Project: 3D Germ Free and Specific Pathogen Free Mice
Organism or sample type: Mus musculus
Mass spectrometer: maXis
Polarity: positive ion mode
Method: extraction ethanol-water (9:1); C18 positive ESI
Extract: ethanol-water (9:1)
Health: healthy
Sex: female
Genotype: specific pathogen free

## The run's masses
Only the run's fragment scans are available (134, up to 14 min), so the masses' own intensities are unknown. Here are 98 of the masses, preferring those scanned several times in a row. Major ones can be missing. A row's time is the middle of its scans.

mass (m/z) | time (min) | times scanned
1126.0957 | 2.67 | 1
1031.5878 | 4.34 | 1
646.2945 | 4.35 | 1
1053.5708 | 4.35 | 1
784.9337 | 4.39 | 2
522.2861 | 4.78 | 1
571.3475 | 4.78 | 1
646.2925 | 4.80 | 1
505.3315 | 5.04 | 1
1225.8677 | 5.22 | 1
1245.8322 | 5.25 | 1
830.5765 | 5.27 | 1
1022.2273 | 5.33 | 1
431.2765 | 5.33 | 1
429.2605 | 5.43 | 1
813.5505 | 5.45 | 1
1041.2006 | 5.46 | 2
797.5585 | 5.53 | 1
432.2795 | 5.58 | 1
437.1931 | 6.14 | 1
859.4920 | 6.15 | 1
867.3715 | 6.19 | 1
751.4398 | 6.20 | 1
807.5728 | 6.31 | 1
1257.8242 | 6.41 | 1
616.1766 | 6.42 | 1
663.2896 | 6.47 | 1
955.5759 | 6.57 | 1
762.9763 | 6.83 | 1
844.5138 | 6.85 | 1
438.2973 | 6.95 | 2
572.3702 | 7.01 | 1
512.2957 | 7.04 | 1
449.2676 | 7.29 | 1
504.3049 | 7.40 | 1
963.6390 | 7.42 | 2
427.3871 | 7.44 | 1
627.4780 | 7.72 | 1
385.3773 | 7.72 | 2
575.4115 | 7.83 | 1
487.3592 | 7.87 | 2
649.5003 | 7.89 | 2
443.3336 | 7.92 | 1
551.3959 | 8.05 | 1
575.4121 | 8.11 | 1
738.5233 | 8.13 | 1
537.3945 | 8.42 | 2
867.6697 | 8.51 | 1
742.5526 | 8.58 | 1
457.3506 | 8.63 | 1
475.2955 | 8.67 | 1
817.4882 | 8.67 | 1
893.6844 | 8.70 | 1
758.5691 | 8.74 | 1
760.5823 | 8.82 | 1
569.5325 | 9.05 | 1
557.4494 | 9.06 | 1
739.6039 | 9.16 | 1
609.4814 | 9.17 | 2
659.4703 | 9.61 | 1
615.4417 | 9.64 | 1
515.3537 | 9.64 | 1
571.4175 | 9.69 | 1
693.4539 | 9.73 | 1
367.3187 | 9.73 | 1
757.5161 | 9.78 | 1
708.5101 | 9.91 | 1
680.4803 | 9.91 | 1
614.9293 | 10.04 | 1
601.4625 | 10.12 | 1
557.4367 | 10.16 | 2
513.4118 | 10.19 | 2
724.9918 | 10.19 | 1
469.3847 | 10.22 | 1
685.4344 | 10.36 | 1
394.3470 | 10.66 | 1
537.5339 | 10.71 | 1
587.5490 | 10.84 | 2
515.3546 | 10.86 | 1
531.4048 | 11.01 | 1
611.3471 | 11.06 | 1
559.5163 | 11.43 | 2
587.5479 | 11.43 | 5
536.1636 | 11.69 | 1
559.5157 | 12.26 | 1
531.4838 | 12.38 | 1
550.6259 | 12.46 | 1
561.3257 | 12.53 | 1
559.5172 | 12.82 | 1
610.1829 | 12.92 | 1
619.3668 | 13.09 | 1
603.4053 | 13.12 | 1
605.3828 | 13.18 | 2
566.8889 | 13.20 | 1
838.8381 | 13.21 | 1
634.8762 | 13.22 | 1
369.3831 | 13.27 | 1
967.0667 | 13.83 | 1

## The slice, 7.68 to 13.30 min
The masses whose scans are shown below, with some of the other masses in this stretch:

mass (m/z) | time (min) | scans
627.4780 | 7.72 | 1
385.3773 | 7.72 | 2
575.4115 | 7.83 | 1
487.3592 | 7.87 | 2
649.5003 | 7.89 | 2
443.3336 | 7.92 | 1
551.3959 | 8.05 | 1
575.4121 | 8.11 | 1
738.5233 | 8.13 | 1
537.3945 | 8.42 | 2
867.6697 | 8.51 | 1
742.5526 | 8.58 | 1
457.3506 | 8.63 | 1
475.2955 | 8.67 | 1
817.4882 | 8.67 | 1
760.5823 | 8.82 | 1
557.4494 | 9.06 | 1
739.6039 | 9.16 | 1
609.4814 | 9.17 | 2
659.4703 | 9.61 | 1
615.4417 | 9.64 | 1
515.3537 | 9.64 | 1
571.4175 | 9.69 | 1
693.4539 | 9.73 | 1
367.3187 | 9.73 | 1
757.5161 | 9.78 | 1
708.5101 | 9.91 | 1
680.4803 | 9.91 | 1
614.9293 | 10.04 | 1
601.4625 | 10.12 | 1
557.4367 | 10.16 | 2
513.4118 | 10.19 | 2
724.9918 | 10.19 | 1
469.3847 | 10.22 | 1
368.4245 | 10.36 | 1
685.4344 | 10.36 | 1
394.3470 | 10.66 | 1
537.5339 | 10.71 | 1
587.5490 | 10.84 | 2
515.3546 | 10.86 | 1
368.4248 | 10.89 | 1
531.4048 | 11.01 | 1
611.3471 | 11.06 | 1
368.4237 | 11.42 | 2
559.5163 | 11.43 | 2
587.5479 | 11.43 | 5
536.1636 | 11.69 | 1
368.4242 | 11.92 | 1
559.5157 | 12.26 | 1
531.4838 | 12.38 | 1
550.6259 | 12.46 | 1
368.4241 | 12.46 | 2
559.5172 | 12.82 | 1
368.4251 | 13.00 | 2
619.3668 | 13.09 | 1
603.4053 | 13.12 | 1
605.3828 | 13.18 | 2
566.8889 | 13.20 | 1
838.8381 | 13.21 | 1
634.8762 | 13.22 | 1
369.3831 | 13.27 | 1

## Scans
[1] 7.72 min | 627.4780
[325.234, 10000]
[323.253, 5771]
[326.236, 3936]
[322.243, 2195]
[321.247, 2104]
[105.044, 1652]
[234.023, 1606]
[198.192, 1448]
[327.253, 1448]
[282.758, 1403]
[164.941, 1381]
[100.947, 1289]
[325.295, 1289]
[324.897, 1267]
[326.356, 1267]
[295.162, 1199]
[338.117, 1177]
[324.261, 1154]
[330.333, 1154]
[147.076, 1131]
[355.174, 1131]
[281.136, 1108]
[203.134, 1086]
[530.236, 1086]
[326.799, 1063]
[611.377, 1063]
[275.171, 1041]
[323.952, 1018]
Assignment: Small ions: 147.076 C5H11N2O3+, 105.044 C6H5N2+. No formula scored well. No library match.

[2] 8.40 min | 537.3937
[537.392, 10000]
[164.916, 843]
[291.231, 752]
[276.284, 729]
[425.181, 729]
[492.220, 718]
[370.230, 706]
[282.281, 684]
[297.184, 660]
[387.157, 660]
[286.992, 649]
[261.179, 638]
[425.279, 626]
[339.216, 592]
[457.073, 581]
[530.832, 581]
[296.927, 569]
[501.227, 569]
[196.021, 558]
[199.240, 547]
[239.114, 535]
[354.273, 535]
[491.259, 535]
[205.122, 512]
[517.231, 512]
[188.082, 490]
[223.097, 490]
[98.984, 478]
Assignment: Ion formula probably C35H53O4+.

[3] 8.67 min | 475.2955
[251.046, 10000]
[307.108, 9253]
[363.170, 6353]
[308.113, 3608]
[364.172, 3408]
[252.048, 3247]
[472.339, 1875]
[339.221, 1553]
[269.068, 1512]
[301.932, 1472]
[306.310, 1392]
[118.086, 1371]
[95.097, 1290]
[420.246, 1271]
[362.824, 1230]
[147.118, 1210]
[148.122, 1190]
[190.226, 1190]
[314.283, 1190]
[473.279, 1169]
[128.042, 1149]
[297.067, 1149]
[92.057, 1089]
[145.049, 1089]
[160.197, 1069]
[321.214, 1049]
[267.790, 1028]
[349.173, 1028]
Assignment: Ion formula probably C28H44O4P+.

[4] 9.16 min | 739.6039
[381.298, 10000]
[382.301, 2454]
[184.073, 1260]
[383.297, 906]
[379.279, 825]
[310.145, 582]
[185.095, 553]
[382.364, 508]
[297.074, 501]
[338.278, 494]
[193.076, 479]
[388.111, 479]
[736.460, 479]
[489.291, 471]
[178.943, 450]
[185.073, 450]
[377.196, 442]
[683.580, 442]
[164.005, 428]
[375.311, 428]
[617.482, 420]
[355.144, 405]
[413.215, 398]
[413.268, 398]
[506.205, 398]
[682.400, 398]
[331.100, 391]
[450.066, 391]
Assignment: Ion formula probably C42H84NaO8+. A better scan would help confirm this.
Peak assignments: 383.297: C26H39O2+; 375.311: C21H43O5+; 185.095: C13H13O+

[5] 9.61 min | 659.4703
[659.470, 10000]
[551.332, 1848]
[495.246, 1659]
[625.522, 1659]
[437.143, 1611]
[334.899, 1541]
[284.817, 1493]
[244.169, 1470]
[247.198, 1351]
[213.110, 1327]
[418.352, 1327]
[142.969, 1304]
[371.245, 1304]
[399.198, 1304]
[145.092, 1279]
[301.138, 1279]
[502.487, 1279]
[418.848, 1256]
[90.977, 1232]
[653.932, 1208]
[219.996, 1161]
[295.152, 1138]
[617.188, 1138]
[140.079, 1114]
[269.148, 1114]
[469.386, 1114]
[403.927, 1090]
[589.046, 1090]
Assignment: Ion formula probably C34H68NaO10+. Another ion of the same compound would help confirm this. Some main peaks are unassigned, so the spectrum may be mixed.

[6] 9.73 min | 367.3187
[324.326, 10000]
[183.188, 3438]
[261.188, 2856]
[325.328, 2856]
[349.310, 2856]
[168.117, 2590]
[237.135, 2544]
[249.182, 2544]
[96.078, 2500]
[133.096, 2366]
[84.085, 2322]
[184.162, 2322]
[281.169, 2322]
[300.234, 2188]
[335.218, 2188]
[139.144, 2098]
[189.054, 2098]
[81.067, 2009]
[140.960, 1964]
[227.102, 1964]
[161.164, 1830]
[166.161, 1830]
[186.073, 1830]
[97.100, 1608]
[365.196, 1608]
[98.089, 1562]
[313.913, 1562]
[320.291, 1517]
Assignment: Mass differences fit H2O to 349.310. Small ions: 161.164 C8H21N2O+. No formula scored well. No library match.

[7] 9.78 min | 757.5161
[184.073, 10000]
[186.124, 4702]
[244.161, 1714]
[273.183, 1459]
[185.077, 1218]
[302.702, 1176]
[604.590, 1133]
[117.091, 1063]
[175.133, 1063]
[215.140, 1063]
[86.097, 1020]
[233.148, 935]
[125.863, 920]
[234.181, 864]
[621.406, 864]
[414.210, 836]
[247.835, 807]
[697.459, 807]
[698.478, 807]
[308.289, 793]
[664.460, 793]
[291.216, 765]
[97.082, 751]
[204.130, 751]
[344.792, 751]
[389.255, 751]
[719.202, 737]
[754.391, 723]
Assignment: Small ions: 117.091 C6H13O2+, 86.097 C5H12N+. No formula scored well. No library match.

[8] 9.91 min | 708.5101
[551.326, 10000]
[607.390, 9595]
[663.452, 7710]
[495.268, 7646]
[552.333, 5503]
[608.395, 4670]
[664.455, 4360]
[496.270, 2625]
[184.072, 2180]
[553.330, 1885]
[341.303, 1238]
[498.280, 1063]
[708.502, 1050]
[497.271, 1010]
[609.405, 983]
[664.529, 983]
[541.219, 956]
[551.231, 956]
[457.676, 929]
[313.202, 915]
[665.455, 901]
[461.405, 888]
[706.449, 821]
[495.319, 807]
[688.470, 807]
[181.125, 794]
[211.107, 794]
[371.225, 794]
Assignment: Ion formula probably C49H67NNaO+. A better scan would help confirm this.
Peak assignments: 663.452: C47H60NaO+; 609.405: C43H54NaO+; 607.390: C43H52NaO+; 551.326: C39H44NaO+; 498.280: C34H37NNaO+; 495.268: C35H36NaO+

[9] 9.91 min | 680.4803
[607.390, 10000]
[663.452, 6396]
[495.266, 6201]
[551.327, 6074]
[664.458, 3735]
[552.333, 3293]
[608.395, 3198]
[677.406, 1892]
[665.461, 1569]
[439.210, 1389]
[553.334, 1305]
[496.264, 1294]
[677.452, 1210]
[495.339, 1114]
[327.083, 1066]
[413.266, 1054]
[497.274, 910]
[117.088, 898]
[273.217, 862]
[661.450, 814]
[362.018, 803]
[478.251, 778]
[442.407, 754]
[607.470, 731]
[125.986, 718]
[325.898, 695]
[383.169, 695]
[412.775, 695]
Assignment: Likely Tris(2,4-di-tert-butylphenyl)phosphate, CC(C)(C)c1ccc(OP(=O)(Oc2ccc(C(C)(C)C)cc2C(C)(C)C)Oc2ccc(C(C)(C)C)cc2C(C)(C)C)c(C(C)(C)C)c1 (C42H63O4P, [M+NH4]+). Class: Organic phosphoric acids and derivatives.
Structure candidates for C42H63O4P [M+NH4]+, most likely first: Tris(2,4-di-tert-butylphenyl)phosphate, CC(C)(C)c1ccc(OP(=O)(Oc2ccc(C(C)(C)C)cc2C(C)(C)C)Oc2ccc(C(C)(C)C)cc2C(C)(C)C)c(C(C)(C)C)c1 80%; not listed 20%
Peak assignments: 664.458: C42H65O4P+•; 663.452: C42H64O4P+; 607.390: C38H56O4P+; 552.333: C34H49O4P+•; 551.327: C34H48O4P+; 496.264: C29H39NO4P+; 495.266: C30H40O4P+; 442.407: C30H52NO+

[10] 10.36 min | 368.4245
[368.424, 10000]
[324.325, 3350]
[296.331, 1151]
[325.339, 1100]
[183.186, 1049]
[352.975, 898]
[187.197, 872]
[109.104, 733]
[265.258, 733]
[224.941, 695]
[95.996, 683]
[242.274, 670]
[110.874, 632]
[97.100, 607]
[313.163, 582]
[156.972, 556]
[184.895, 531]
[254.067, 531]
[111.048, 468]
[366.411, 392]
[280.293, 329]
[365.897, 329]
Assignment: Ion formula probably C25H54N+. A better scan would help confirm this.

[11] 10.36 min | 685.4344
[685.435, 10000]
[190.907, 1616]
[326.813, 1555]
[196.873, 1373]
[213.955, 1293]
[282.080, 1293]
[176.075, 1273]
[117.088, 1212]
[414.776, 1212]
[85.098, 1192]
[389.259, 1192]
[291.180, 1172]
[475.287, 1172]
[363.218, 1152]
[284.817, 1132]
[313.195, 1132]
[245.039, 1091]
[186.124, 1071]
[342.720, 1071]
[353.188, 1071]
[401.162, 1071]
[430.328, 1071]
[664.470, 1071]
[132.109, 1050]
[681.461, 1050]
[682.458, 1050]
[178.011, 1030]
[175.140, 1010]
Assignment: Composition C42H63NaO4P+; not identified further. Another ion of the same compound would help confirm this.

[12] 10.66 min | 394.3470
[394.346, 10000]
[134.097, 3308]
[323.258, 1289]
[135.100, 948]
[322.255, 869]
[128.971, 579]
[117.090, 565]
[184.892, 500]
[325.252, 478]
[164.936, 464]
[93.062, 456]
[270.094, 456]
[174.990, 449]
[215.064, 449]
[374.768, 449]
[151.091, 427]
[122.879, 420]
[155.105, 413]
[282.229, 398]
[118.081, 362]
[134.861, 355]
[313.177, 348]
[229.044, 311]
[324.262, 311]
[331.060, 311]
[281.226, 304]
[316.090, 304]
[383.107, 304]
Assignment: Composition C28H44N+; not identified further. A better scan would help confirm this.

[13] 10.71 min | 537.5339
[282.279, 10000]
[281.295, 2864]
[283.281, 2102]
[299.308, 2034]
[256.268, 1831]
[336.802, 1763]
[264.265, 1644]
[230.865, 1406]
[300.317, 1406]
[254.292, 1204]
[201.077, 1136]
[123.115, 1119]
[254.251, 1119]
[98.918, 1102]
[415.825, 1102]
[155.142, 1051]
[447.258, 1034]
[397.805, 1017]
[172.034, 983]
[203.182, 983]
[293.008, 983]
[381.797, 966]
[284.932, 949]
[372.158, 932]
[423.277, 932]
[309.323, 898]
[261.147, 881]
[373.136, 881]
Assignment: Ion formula probably C34H69N2O2+.

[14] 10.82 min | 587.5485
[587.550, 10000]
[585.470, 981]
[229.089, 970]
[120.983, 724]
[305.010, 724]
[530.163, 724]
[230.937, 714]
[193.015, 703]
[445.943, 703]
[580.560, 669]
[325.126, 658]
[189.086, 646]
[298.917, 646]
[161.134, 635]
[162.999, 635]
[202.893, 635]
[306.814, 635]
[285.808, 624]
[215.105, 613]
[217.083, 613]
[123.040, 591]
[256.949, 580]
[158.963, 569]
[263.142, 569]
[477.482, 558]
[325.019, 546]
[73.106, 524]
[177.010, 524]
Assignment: Ion formula probably C36H72N2NaO2+. Another ion of the same compound would help confirm this.

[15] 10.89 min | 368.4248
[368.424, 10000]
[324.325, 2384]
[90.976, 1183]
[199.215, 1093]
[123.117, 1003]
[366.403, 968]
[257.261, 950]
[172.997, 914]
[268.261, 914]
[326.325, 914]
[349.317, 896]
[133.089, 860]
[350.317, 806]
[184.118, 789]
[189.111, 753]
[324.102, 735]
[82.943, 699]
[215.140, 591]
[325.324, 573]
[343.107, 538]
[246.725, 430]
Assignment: Ion formula probably C25H54N+. A better scan would help confirm this.

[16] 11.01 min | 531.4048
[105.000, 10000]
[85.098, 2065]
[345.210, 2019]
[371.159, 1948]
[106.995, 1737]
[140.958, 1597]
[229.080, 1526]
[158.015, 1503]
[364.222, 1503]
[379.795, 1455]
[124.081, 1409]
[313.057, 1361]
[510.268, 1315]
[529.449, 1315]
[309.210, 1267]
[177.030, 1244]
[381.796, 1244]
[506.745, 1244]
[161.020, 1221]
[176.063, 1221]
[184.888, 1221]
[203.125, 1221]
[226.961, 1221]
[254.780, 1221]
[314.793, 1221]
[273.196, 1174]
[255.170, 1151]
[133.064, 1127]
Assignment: Ion formula probably C30H59O5S+. A better scan would help confirm this. Some main peaks are unassigned, so the spectrum may be mixed.

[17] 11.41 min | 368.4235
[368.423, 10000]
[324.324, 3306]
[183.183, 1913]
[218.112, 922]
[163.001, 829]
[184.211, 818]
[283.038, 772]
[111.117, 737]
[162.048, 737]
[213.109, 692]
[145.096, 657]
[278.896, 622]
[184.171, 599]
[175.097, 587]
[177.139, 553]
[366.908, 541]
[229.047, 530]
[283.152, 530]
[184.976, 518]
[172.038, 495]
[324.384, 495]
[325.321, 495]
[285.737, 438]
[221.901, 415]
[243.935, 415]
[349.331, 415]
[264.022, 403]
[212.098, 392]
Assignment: Ion formula probably C25H54N+. A better scan would help confirm this.

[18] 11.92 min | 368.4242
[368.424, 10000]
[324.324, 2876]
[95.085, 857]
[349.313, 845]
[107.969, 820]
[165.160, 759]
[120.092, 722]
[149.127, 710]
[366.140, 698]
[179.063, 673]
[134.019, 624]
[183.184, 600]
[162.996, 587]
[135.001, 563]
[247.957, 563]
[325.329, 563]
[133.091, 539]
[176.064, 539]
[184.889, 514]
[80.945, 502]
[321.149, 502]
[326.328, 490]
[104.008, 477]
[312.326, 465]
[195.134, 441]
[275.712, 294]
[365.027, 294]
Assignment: Ion formula probably C25H54N+. A better scan would help confirm this.

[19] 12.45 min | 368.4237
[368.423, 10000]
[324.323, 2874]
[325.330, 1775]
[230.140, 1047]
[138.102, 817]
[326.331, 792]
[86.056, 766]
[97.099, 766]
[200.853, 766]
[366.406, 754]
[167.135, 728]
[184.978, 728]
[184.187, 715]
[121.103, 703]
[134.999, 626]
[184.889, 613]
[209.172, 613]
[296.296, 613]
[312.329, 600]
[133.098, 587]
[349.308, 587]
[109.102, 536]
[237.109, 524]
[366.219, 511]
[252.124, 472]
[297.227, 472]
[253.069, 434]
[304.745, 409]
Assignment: Ion formula probably C25H54N+. A better scan would help confirm this.

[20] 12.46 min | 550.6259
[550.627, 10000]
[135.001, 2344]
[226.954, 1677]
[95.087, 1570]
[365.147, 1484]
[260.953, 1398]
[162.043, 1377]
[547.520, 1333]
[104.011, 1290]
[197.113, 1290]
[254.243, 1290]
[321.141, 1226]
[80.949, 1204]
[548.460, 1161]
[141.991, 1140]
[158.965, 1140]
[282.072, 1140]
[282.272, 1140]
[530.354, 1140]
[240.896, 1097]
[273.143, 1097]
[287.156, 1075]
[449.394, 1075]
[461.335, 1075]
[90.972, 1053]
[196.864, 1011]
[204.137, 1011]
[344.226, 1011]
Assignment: Ion formula probably C38H80N+. A better scan would help confirm this. Some main peaks are unassigned, so the spectrum may be mixed.

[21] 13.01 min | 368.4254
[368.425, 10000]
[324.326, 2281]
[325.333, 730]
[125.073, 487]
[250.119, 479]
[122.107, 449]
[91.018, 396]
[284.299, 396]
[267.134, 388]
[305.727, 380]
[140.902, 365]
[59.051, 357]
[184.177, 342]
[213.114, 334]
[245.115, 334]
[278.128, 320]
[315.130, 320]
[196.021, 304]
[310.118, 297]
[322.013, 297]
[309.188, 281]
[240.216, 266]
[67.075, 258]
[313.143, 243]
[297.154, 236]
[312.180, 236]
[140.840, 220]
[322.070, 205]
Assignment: Ion formula probably C25H54N+. A better scan would help confirm this.

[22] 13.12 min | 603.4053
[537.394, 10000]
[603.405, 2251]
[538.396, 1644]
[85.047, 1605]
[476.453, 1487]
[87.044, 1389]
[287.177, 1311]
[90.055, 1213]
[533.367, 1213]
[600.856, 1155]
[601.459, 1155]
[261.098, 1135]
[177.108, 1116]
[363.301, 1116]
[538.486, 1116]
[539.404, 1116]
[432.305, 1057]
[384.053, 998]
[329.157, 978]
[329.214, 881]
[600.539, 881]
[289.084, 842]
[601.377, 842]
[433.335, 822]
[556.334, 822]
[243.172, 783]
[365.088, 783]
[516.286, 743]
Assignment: Small ions: 90.055 C3H8NO2+, 87.044 C4H7O2+. No formula scored well. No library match.

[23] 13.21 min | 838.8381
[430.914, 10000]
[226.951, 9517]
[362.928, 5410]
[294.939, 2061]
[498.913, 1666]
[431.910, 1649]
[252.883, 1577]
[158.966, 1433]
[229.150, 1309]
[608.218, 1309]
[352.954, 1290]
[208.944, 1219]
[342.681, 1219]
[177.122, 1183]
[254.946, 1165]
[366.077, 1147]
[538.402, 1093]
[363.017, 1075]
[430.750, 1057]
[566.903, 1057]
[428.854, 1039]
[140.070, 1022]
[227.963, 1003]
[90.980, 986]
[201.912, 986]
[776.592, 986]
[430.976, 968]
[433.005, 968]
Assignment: Likely salt cluster ion. A better scan would help confirm this.

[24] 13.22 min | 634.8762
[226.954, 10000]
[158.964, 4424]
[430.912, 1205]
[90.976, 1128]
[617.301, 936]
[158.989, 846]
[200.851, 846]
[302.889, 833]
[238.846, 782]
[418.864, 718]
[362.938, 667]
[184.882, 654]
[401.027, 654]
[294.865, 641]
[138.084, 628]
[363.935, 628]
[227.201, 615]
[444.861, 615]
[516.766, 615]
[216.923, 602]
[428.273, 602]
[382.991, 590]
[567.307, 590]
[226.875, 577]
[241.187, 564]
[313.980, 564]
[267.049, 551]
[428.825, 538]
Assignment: Likely salt cluster ion.

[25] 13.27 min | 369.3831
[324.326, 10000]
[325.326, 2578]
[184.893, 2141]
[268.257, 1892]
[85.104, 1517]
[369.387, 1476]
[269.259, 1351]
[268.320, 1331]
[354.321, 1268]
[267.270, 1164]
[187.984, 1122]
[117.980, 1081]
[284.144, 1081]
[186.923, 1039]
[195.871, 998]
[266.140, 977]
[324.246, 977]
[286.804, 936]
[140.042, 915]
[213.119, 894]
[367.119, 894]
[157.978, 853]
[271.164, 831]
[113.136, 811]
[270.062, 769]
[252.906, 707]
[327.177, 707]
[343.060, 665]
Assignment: Ion formula probably C23H49N2O+.

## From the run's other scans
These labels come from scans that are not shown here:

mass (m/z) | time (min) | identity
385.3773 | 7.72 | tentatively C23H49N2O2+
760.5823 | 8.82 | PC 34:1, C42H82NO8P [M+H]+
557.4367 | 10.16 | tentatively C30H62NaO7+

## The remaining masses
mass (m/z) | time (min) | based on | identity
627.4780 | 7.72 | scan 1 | not assigned
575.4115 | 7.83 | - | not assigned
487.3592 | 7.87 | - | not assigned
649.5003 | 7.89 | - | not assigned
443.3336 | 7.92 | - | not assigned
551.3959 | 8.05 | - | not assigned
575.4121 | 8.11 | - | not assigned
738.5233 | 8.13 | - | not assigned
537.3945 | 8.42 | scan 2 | tentatively C35H53O4+
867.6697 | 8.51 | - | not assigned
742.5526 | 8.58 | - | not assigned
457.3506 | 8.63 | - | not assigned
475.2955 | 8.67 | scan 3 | tentatively C28H44O4P+
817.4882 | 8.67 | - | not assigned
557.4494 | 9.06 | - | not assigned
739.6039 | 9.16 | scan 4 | tentatively C42H84NaO8+
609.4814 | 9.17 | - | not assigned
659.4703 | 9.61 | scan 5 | tentatively C34H68NaO10+ (the spectrum may be mixed)
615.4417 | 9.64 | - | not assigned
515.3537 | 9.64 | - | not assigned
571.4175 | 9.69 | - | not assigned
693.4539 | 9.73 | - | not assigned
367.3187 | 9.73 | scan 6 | not assigned
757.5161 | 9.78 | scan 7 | not assigned
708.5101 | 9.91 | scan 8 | tentatively C49H67NNaO+
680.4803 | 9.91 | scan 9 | likely Tris(2,4-di-tert-butylphenyl)phosphate, C42H63O4P [M+NH4]+, usually a lab contaminant
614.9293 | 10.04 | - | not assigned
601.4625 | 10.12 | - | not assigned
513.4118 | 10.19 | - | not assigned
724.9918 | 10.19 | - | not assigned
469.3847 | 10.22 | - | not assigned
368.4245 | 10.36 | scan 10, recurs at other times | tentatively C25H54N+ (perhaps background, or a peak's tail)
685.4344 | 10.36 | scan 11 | probably C42H63NaO4P+
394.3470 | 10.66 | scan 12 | probably C28H44N+
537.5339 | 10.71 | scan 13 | tentatively C34H69N2O2+
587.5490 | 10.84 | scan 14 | tentatively C36H72N2NaO2+
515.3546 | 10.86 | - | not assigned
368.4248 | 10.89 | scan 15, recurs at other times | tentatively C25H54N+ (perhaps background, or a peak's tail)
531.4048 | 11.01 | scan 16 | tentatively C30H59O5S+ (the spectrum may be mixed)
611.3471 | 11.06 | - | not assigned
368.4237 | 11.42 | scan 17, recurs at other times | tentatively C25H54N+ (perhaps background, or a peak's tail)
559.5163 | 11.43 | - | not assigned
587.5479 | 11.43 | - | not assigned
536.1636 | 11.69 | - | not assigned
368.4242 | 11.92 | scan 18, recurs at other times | tentatively C25H54N+ (perhaps background, or a peak's tail)
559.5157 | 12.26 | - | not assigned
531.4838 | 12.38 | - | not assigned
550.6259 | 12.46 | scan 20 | tentatively C38H80N+ (the spectrum may be mixed)
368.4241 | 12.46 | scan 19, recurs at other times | tentatively C25H54N+ (perhaps background, or a peak's tail)
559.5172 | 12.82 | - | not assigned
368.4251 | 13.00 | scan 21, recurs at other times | tentatively C25H54N+ (perhaps background, or a peak's tail)
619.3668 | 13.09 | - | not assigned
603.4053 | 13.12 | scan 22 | not assigned
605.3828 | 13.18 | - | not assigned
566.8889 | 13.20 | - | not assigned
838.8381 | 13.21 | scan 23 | probably a salt cluster ion
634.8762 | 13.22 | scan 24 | probably a salt cluster ion
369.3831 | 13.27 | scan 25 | tentatively C23H49N2O+